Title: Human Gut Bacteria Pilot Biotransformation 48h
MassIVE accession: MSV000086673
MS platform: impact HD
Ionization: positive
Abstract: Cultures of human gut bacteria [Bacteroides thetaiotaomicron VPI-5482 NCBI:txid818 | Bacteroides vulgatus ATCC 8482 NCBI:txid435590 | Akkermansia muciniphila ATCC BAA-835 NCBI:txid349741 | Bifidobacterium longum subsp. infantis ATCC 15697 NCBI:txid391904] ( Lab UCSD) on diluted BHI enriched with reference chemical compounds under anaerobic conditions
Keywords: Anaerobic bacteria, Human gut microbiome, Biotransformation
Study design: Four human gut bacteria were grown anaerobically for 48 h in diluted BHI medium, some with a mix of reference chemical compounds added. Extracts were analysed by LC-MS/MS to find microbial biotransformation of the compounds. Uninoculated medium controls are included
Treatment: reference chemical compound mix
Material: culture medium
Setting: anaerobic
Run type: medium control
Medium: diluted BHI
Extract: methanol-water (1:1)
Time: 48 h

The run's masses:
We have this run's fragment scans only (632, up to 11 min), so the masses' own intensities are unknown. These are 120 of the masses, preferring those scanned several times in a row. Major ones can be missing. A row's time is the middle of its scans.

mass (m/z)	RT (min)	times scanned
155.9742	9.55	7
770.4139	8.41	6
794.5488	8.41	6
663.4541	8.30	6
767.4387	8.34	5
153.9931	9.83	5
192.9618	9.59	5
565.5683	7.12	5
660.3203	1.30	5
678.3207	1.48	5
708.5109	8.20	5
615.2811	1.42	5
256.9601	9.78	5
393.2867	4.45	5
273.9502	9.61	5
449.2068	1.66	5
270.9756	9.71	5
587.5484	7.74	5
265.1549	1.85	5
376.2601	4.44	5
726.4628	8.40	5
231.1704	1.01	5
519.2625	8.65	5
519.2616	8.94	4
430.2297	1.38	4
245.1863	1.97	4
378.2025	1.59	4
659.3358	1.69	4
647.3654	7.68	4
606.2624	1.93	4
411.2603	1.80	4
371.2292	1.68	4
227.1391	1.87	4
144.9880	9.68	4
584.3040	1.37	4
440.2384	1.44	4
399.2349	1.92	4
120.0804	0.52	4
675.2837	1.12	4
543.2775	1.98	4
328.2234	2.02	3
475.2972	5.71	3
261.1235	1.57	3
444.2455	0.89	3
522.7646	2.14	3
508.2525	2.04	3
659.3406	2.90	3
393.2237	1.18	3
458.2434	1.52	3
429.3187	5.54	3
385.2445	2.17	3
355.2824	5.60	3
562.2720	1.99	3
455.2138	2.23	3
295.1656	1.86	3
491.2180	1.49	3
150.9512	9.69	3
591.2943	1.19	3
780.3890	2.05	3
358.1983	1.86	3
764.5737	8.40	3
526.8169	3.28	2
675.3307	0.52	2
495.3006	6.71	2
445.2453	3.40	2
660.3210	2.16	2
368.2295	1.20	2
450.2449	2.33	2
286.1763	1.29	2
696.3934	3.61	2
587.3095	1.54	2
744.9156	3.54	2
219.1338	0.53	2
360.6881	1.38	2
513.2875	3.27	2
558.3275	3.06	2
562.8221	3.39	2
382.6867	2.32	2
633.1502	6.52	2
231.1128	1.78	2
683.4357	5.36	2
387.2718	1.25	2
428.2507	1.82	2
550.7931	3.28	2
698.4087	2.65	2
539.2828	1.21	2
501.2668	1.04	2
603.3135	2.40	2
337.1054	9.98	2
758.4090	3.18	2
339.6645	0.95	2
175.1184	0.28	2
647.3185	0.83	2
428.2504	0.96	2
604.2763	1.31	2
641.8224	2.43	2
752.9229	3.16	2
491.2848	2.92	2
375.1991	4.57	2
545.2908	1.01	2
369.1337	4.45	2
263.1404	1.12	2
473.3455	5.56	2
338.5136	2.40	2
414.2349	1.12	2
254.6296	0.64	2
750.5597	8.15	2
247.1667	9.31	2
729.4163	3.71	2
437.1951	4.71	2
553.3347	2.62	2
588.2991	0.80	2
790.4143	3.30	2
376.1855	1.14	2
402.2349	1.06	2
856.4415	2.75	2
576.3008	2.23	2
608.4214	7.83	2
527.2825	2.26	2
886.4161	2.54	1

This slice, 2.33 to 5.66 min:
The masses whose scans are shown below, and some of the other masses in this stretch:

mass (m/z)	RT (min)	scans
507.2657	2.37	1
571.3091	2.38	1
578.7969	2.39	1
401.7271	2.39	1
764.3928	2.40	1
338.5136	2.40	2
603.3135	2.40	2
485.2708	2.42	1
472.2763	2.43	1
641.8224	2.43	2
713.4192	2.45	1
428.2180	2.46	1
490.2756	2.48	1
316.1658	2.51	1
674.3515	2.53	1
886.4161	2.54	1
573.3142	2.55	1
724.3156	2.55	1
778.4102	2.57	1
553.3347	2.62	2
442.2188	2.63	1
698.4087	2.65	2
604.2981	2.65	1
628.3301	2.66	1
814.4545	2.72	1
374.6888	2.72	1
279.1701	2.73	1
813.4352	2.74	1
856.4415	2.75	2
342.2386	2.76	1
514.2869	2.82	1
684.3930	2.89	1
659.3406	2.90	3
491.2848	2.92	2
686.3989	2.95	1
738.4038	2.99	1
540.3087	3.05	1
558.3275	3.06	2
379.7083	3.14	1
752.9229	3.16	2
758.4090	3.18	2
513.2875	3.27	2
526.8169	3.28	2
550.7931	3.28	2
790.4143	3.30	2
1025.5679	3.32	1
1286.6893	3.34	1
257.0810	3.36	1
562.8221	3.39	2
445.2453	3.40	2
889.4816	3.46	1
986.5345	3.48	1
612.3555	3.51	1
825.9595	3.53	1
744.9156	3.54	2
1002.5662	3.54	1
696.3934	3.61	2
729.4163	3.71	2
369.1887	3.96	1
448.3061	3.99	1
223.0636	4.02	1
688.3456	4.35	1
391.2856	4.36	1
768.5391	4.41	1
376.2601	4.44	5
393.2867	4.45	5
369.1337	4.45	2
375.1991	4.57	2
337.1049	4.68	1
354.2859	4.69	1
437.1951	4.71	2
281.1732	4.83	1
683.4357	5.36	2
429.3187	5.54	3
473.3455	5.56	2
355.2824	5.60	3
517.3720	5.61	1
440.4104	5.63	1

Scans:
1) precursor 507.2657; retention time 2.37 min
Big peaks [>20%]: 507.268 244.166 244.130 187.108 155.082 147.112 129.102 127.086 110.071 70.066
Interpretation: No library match. No confident formula. By mass alone: 155.082 C7H11N2O2+, 147.112 C6H15N2O2+, 127.086 C6H11N2O+, 110.071 C5H8N3+, 70.066 C4H8N+.

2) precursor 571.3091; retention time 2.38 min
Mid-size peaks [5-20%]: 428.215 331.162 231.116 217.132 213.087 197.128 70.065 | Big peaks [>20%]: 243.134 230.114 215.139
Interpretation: Tentative composition C25H43N6O9+. (p = 0.57).
Fragment ions:
  m/z 70.065 C4H8N+
  m/z 197.128 C10H17N2O2+
  m/z 213.087 C9H13N2O4+
  m/z 215.139 C10H19N2O3+
  m/z 230.114 C9H16N3O4+
  m/z 243.134 C11H19N2O4+
  m/z 331.162 C13H23N4O6+
Chance of each structure for C25H42N6O9 [M+H]+:
  CCC(C)C(NC(=O)C(N)CCC(=O)O)C(=O)NC(C(=O)N1CCCC1C(=O)NC(CC(N)=O)C(=O)O)C(C)C, p=0.29
  something else, p=0.71

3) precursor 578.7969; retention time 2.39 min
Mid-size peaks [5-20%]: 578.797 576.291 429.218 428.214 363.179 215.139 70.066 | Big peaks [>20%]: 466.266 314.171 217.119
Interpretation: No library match. No confident formula.

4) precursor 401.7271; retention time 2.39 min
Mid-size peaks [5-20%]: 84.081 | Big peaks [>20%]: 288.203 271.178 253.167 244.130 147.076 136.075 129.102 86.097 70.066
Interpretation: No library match. No confident formula. By mass alone: 147.076 C5H11N2O3+, 86.097 C5H12N+, 84.081 C5H10N+.

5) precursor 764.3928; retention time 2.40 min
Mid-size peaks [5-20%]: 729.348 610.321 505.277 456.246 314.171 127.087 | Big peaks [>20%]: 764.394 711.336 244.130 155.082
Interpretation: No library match. No confident formula. By mass alone: 155.082 C7H11N2O2+, 127.087 C6H11N2O+.

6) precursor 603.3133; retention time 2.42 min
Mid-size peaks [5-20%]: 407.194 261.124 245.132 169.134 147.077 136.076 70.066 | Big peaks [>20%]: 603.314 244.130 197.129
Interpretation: Likely CC(C)C(N)C(=O)N1CCCC1C(=O)NC(Cc1ccc(O)cc1)C(=O)N1CCCC1C(=O)NC(CCC(N)=O)C(=O)O or a close isomer (C29H42N6O8, [M+H]+). (p = 0.77). Class: Polypeptides.
Fragment ions:
  m/z 70.066 C4H8N+
  m/z 136.076 C8H10NO+
  m/z 147.077 C5H11N2O3+
  m/z 169.134 C9H17N2O+
  m/z 197.129 C10H17N2O2+
  m/z 244.130 C10H18N3O4+
  m/z 261.124 C14H17N2O3+
  m/z 603.314 C29H43N6O8+ (precursor)

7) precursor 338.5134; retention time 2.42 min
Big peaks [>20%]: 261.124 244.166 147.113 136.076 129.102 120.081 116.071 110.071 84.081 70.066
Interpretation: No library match. No confident formula. By mass alone: 136.076 C8H10NO+, 120.081 C8H10N+, 116.071 C5H10NO2+, 110.071 C5H8N3+, 84.081 C5H10N+.

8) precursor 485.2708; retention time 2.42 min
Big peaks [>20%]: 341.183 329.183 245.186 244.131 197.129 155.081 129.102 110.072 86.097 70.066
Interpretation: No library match. No confident formula. By mass alone: 155.081 C7H11N2O2+, 86.097 C5H12N+, 70.066 C4H8N+.

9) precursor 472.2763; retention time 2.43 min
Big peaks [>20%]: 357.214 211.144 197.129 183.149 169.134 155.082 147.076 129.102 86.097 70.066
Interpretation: Likely formula C21H37N5O7 ([M+H]+, ion C21H38N5O7+). (p = 0.76).
Fragment ions:
  m/z 70.066 C4H8N+
  m/z 86.097 C5H12N+
  m/z 147.076 C5H11N2O3+
  m/z 155.082 C7H11N2O2+
  m/z 169.134 C9H17N2O+
  m/z 183.149 C10H19N2O+
  m/z 197.129 C10H17N2O2+
  m/z 211.144 C11H19N2O2+

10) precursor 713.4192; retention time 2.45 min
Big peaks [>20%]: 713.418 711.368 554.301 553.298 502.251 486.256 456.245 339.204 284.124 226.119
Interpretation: Tentative composition C32H57N8O10+. Another ion of the same compound would help confirm this. (p = 0.59).
Fragment ions:
  m/z 226.119 C10H16N3O3+
  m/z 456.245 C20H34N5O7+
  m/z 486.256 C21H36N5O8+
  m/z 502.251 C21H36N5O9+
  m/z 713.418 C32H57N8O10+ (precursor)

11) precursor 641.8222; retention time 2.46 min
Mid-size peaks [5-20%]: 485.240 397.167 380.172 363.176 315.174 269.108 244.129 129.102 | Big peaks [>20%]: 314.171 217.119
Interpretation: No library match. No confident formula.

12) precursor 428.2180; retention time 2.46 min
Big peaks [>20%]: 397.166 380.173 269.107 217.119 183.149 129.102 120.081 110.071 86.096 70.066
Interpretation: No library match. No confident formula. By mass alone: 120.081 C8H10N+, 110.071 C5H8N3+, 86.096 C5H12N+, 70.066 C4H8N+.

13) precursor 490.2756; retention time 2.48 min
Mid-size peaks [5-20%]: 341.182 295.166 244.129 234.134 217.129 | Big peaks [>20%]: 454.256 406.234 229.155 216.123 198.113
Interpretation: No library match. Formula candidates: C22H40N3O9+, score 0.63. If right, neutral C22H39N3O9, [M+H]+. Under C22H40N3O9+: fragments: 454.256 C22H36N3O7+, 406.234 C21H32N3O5+, 295.166 C15H23N2O4+, 244.129 C10H18N3O4+, 234.134 C10H20NO5+, 229.155 C11H21N2O3+, 216.123 C10H18NO4+, 198.113 C10H16NO3+.

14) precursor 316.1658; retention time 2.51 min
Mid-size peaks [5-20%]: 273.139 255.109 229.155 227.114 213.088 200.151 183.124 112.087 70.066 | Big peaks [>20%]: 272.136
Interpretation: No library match. No confident formula. By mass alone: 112.087 C5H10N3+, 70.066 C4H8N+.

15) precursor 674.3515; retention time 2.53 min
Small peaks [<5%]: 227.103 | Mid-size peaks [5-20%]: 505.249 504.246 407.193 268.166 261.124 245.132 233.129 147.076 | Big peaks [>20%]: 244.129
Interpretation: Tentatively CC(N)C(=O)NC(C(=O)N1CCCC1C(=O)NC(Cc1ccc(O)cc1)C(=O)N1CCCC1C(=O)NC(CCC(N)=O)C(=O)O)C(C)C or a related isomer (C32H47N7O9, [M+H]+). (p = 0.51).
Fragment ions:
  m/z 147.076 C5H11N2O3+
  m/z 233.129 C13H17N2O2+
  m/z 261.124 C14H17N2O3+
  m/z 268.166 C13H22N3O3+
  m/z 407.193 C19H27N4O6+
  m/z 504.246 C24H34N5O7+ loss of C8H14N2O2

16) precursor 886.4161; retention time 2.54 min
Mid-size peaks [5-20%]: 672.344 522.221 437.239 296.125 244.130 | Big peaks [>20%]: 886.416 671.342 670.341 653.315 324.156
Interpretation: Likely formula C37H59N9O16 ([M+H]+, ion C37H60N9O16+). (p = 0.80)

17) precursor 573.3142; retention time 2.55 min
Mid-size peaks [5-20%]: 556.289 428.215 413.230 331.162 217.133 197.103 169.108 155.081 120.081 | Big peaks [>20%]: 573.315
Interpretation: Tentatively NC(N)=NCCCC(N)C(=O)NCC(=O)N1CCCC1C(=O)NC(Cc1ccccc1)C(=O)N1CCCC1C(=O)O or a related isomer (C27H40N8O6, [M+H]+). (p = 0.50).
Fragment ions:
  m/z 120.081 C8H10N+
  m/z 155.081 C7H11N2O2+
  m/z 169.108 C7H13N4O+
  m/z 197.103 C8H13N4O2+
  m/z 217.133 C13H17N2O+
  m/z 428.215 C21H28N6O4+•
  m/z 556.289 C27H38N7O6+ loss of NH3
  m/z 573.315 C27H41N8O6+ (precursor)
Chance of each structure for C27H40N8O6 [M+H]+:
  NC(N)=NCCCC(N)C(=O)NCC(=O)N1CCCC1C(=O)NC(Cc1ccccc1)C(=O)N1CCCC1C(=O)O, p=0.10
  something else, p=0.90

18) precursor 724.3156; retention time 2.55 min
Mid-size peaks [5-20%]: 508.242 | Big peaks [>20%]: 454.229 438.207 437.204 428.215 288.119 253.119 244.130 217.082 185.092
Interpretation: Likely formula C31H45N7O13 ([M+H]+, ion C31H46N7O13+). (p = 0.86). Class: Polypeptides.
Fragment ions:
  m/z 185.092 C8H13N2O3+
  m/z 217.082 C8H13N2O5+
Chance of each structure for C31H45N7O13 [M+H]+:
  CC(NC(=O)C(CCC(=O)O)NC(=O)C(N)CO)C(=O)N1CCCC1C(=O)NC(CO)C(=O)NC(Cc1ccccc1)C(=O)NC(CO)C(=O)O (in silico), p=0.16
  CC(NC(=O)C(CO)NC(=O)C(N)CCC(=O)O)C(=O)N1CCCC1C(=O)NC(CO)C(=O)NC(Cc1ccccc1)C(=O)NC(CO)C(=O)O (in silico), p=0.04
  something else, p=0.80

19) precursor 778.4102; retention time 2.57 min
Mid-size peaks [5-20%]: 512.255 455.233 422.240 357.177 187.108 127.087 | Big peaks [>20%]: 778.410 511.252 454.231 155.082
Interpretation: Likely formula C35H55N9O11 ([M+H]+, ion C35H56N9O11+). (p = 0.71).
Fragment ions:
  m/z 127.087 C6H11N2O+
  m/z 155.082 C7H11N2O2+
  m/z 187.108 C8H15N2O3+
  m/z 778.410 C35H56N9O11+ (precursor)
Chance of each structure for C35H55N9O11 [M+H]+:
  CC(C)CC(NC(=O)C1CCCN1C(=O)CN)C(=O)NCC(=O)N1CCCC1C(=O)N1CC(O)CC1C(=O)NCC(=O)N1CCCC1C(=O)NC(C)C(=O)O (in silico), p=0.11
  something else, p=0.89

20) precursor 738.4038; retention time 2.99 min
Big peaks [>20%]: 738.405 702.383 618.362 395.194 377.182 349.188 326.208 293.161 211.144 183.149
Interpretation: Likely formula C34H55N7O11 ([M+H]+, ion C34H56N7O11+). (p = 0.78).
Fragment ions:
  m/z 183.149 C10H19N2O+
  m/z 211.144 C11H19N2O2+
  m/z 293.161 C14H21N4O3+
  m/z 349.188 C17H25N4O4+
  m/z 377.182 C18H25N4O5+
  m/z 702.383 C34H52N7O9+ loss of 2 H2O
  m/z 738.405 C34H56N7O11+ (precursor)

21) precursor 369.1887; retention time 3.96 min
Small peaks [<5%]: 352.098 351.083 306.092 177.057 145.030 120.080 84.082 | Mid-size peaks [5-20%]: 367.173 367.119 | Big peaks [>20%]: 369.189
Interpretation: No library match. No confident formula. By mass alone: 120.080 C8H10N+.

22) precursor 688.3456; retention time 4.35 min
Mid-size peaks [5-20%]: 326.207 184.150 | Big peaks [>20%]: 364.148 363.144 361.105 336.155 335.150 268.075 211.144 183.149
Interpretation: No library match. No confident formula.

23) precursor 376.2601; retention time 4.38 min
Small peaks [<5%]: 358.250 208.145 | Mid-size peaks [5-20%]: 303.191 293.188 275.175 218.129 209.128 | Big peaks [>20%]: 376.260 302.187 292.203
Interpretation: [M+H]+ of C21H33N3O3, probably CC(C)(C)C(=O)Nc1cc(NC(=O)C(C)(C)C)cc(NC(=O)C(C)(C)C)c1. (p = 0.71). Class: Benzene and substituted derivatives.
Fragment ions:
  m/z 208.145 C11H18N3O+ loss of C10H16O2
  m/z 209.128 C11H17N2O2+ loss of C10H17NO
  m/z 218.129 C12H16N3O+ loss of C9H18O2
  m/z 275.175 C16H23N2O2+ (*c1cc(NC(=O)C(C)(C)C)cc(NC(=O)C(C)(C)C)c1)
  m/z 292.203 C16H26N3O2+ (*Nc1cc(NC(=O)C(C)(C)C)cc(NC(=O)C(C)(C)C)c1)
  m/z 293.188 C19H23N3+•
  m/z 302.187 C17H24N3O2+ loss of C4H10O
  m/z 358.250 C21H32N3O2+ loss of H2O
  m/z 376.260 C21H34N3O3+ (precursor)
Chance of each structure for C21H33N3O3 [M+H]+:
  CC(C)(C)C(=O)Nc1cc(NC(=O)C(C)(C)C)cc(NC(=O)C(C)(C)C)c1, p=0.71
  something else, p=0.29

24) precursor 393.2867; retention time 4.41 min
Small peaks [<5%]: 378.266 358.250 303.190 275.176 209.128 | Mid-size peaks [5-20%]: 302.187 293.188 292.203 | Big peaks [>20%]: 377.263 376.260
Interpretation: Elutes with scan 23, and together they fit one molecule, C21H33N3O3, as [M+H]+ there and [M+NH4]+ here. [M+NH4]+ of C21H33N3O3; best candidate, uncertain: CC(C)(C)C(=O)Nc1cc(NC(=O)C(C)(C)C)cc(NC(=O)C(C)(C)C)c1. (p = 0.67). Class: Benzene and substituted derivatives.
Fragment ions:
  m/z 209.128 C11H17N2O2+ loss of C10H20N2O
  m/z 292.203 C16H26N3O2+ loss of C5H11NO
  m/z 302.187 C19H26O3+•
  m/z 376.260 C21H34N3O3+ loss of NH3
Chance of each structure for C21H33N3O3 [M+NH4]+:
  CC(C)(C)C(=O)Nc1cc(NC(=O)C(C)(C)C)cc(NC(=O)C(C)(C)C)c1, p=0.67
  N-[3,5-bis(2-methylbutanoylamino)phenyl]-2-methylbutanamide, CCC(C)C(=O)Nc1cc(NC(=O)C(C)CC)cc(NC(=O)C(C)CC)c1, p=0.05
  something else, p=0.28

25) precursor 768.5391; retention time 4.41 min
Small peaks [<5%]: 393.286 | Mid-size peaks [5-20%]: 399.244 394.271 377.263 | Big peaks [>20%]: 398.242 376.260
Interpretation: Elutes with scan 23, and the two masses fit one molecule, C21H33N3O3, as [M+H]+ there and [2M+NH4]+ here. [2M+NH4]+ of C21H33N3O3; best candidate, uncertain: CC(C)(C)C(=O)Nc1cc(NC(=O)C(C)(C)C)cc(NC(=O)C(C)(C)C)c1. (p = 0.63). Class: Benzene and substituted derivatives. Another ion of the same compound would help confirm this.
Fragment ions:
  m/z 376.260 C21H34N3O3+

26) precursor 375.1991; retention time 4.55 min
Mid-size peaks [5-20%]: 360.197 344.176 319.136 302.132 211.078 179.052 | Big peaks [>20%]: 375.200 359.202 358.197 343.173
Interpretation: Tentative composition C22H31O3S+. (p = 0.67).
Fragment ions:
  m/z 179.052 C10H11OS+ loss of C12H20O2
  m/z 211.078 C11H15O2S+ loss of C11H16O
  m/z 319.136 C18H23O3S+ loss of C4H8
  m/z 343.173 C21H27O2S+ loss of CH4O
  m/z 358.197 C22H30O2S+•
  m/z 375.200 C22H31O3S+ (precursor)
Chance of each structure for C22H30O3S [M+H]+:
  Cc1cc(S(=O)c2cc(C)c(O)c(C(C)(C)C)c2)cc(C(C)(C)C)c1O, p=0.24
  Cc1cc(O)c(C(C)(C)C)cc1S(=O)c1cc(C(C)(C)C)c(O)cc1C, p=0.23
  Cc1cc(O)cc(C(C)(C)C)c1S(=O)c1c(C)cc(O)cc1C(C)(C)C, p=0.04
  something else, p=0.49

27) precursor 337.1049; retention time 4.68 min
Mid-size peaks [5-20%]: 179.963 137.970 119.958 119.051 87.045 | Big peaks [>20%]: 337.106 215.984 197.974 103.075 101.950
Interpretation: Composition C18H18NaO5+; not identified further. Another ion of the same compound would help confirm this. Much of the strong signal is not assigned to this ion.

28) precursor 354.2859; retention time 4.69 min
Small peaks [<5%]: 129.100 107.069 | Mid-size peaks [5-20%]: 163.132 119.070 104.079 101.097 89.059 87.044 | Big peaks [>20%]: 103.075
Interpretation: Tentative composition C17H40NO6+. (p = 0.68). Class: Organooxygen compounds.
Fragment ions:
  m/z 87.044 C4H7O2+
  m/z 89.059 C4H9O2+
  m/z 101.097 C6H13O+
  m/z 103.075 C5H11O2+
  m/z 107.069 C4H11O3+
  m/z 119.070 C5H11O3+
  m/z 163.132 C8H19O3+ loss of C9H21NO3
Chance of each structure for C17H36O6 [M+NH4]+:
  CCCCOCCOCCOCOCCOCCOCCCC, p=0.50
  something else, p=0.50

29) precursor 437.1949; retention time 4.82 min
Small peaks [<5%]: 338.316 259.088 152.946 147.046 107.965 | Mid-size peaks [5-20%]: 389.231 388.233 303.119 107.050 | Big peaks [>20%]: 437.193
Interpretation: Tentative composition C24H30NaO6+. A better scan would help confirm this.

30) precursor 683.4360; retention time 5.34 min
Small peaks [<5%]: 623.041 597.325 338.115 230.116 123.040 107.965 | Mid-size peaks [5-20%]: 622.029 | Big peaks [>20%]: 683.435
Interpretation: Tentative composition C35H64NaO11+. Another ion of the same compound would help confirm this.

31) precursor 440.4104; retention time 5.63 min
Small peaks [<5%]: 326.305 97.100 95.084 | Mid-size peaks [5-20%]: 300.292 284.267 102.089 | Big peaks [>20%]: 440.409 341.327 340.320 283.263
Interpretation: Likely formula C27H53NO3 ([M+H]+, ion C27H54NO3+). A better scan would help confirm this. (p = 0.91).
Fragment ions:
  m/z 97.100 C7H13+
  m/z 283.263 C18H35O2+ loss of C9H19NO
  m/z 326.305 C20H40NO2+ loss of C7H14O
  m/z 340.320 C21H42NO2+ loss of C6H12O
  m/z 440.409 C27H54NO3+ (precursor)
Chance of each structure for C27H53NO3 [M+H]+:
  CCCCCCCCCCCCCCCC(=O)OCCN1C(C)(C)CC(O)CC1(C)C (in silico), p=0.18
  something else, p=0.82

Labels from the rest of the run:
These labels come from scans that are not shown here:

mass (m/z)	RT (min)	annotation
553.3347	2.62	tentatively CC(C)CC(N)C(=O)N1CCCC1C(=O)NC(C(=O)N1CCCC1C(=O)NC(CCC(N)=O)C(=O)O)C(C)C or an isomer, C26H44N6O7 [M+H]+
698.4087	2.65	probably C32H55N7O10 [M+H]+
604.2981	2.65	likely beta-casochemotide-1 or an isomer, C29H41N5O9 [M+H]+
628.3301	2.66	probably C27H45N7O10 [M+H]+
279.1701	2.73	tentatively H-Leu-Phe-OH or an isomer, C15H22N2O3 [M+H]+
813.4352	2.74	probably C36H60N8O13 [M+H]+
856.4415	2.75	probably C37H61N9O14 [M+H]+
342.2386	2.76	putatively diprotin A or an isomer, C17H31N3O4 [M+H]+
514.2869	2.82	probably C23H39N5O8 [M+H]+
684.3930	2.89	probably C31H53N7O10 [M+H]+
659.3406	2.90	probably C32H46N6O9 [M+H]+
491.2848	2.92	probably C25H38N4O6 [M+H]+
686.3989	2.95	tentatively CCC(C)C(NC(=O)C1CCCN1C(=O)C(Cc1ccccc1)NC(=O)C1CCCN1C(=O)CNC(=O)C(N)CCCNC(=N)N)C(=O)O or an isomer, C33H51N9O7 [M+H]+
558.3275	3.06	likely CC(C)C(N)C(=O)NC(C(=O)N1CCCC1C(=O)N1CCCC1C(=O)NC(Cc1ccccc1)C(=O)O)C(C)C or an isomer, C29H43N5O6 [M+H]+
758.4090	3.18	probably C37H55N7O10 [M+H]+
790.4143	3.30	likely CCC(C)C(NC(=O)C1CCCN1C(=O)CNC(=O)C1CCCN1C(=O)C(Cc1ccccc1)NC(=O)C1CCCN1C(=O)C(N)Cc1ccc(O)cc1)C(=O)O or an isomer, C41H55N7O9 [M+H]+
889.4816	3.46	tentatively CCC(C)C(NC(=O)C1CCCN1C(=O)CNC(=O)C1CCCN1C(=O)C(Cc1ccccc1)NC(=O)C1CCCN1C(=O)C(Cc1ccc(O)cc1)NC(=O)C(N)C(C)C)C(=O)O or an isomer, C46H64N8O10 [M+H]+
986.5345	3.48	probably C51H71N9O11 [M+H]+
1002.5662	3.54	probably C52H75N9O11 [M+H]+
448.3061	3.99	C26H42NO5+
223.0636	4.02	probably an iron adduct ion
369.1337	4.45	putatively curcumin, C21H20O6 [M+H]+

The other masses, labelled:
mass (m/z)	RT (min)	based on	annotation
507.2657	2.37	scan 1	unassigned
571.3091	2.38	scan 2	tentatively C25H43N6O9+
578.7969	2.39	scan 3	unassigned
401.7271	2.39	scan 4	unassigned
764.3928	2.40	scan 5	unassigned
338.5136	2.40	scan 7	unassigned
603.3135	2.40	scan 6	likely CC(C)C(N)C(=O)N1CCCC1C(=O)NC(Cc1ccc(O)cc1)C(=O)N1CCCC1C(=O)NC(CCC(N)=O)C(=O)O or an isomer, C29H42N6O8 [M+H]+
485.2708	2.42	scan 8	unassigned
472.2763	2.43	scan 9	probably C21H37N5O7 [M+H]+
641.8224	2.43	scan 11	unassigned
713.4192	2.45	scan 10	tentatively C32H57N8O10+
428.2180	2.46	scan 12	unassigned
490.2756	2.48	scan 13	unassigned
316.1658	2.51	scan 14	unassigned
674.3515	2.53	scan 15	tentatively CC(N)C(=O)NC(C(=O)N1CCCC1C(=O)NC(Cc1ccc(O)cc1)C(=O)N1CCCC1C(=O)NC(CCC(N)=O)C(=O)O)C(C)C or an isomer, C32H47N7O9 [M+H]+
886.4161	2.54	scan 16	probably C37H59N9O16 [M+H]+
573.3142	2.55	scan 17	tentatively NC(N)=NCCCC(N)C(=O)NCC(=O)N1CCCC1C(=O)NC(Cc1ccccc1)C(=O)N1CCCC1C(=O)O or an isomer, C27H40N8O6 [M+H]+
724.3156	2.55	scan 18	probably C31H45N7O13 [M+H]+
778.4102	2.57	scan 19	probably C35H55N9O11 [M+H]+
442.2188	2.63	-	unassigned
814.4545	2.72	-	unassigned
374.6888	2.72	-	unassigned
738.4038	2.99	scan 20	probably C34H55N7O11 [M+H]+
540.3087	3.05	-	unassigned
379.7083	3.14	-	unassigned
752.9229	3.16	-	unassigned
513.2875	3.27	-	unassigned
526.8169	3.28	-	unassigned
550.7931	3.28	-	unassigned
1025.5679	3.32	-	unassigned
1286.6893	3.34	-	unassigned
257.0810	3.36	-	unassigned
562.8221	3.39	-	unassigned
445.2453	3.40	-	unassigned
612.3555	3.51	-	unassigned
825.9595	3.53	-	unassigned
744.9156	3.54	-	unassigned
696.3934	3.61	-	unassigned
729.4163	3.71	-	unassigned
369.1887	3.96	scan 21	unassigned
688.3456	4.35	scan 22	unassigned
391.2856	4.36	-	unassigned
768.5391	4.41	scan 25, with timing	probably [2M+NH4]+ of the molecule that gives 376.2601 (C21H33N3O3), usually a lab contaminant
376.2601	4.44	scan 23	likely CC(C)(C)C(=O)Nc1cc(NC(=O)C(C)(C)C)cc(NC(=O)C(C)(C)C)c1, C21H33N3O3 [M+H]+, usually a lab contaminant
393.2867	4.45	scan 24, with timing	probably [M+NH4]+ of the molecule that gives 376.2601 (C21H33N3O3), usually a lab contaminant
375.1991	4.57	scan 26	tentatively C22H31O3S+
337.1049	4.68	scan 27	probably C18H18NaO5+ (the spectrum may be mixed)
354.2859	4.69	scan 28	tentatively C17H40NO6+
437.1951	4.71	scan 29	tentatively C24H30NaO6+
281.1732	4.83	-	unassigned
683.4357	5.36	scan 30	tentatively C35H64NaO11+
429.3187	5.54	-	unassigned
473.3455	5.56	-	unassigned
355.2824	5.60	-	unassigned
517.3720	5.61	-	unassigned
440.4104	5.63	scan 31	probably C27H53NO3 [M+H]+

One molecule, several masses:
- At 4.44 min, 3 masses probably come from one molecule, likely CC(C)(C)C(=O)Nc1cc(NC(=O)C(C)(C)C)cc(NC(=O)C(C)(C)C)c1 (C21H33N3O3), usually a lab contaminant: 376.2601 [M+H]+, 393.2867 [M+NH4]+ and 768.5391 [2M+NH4]+.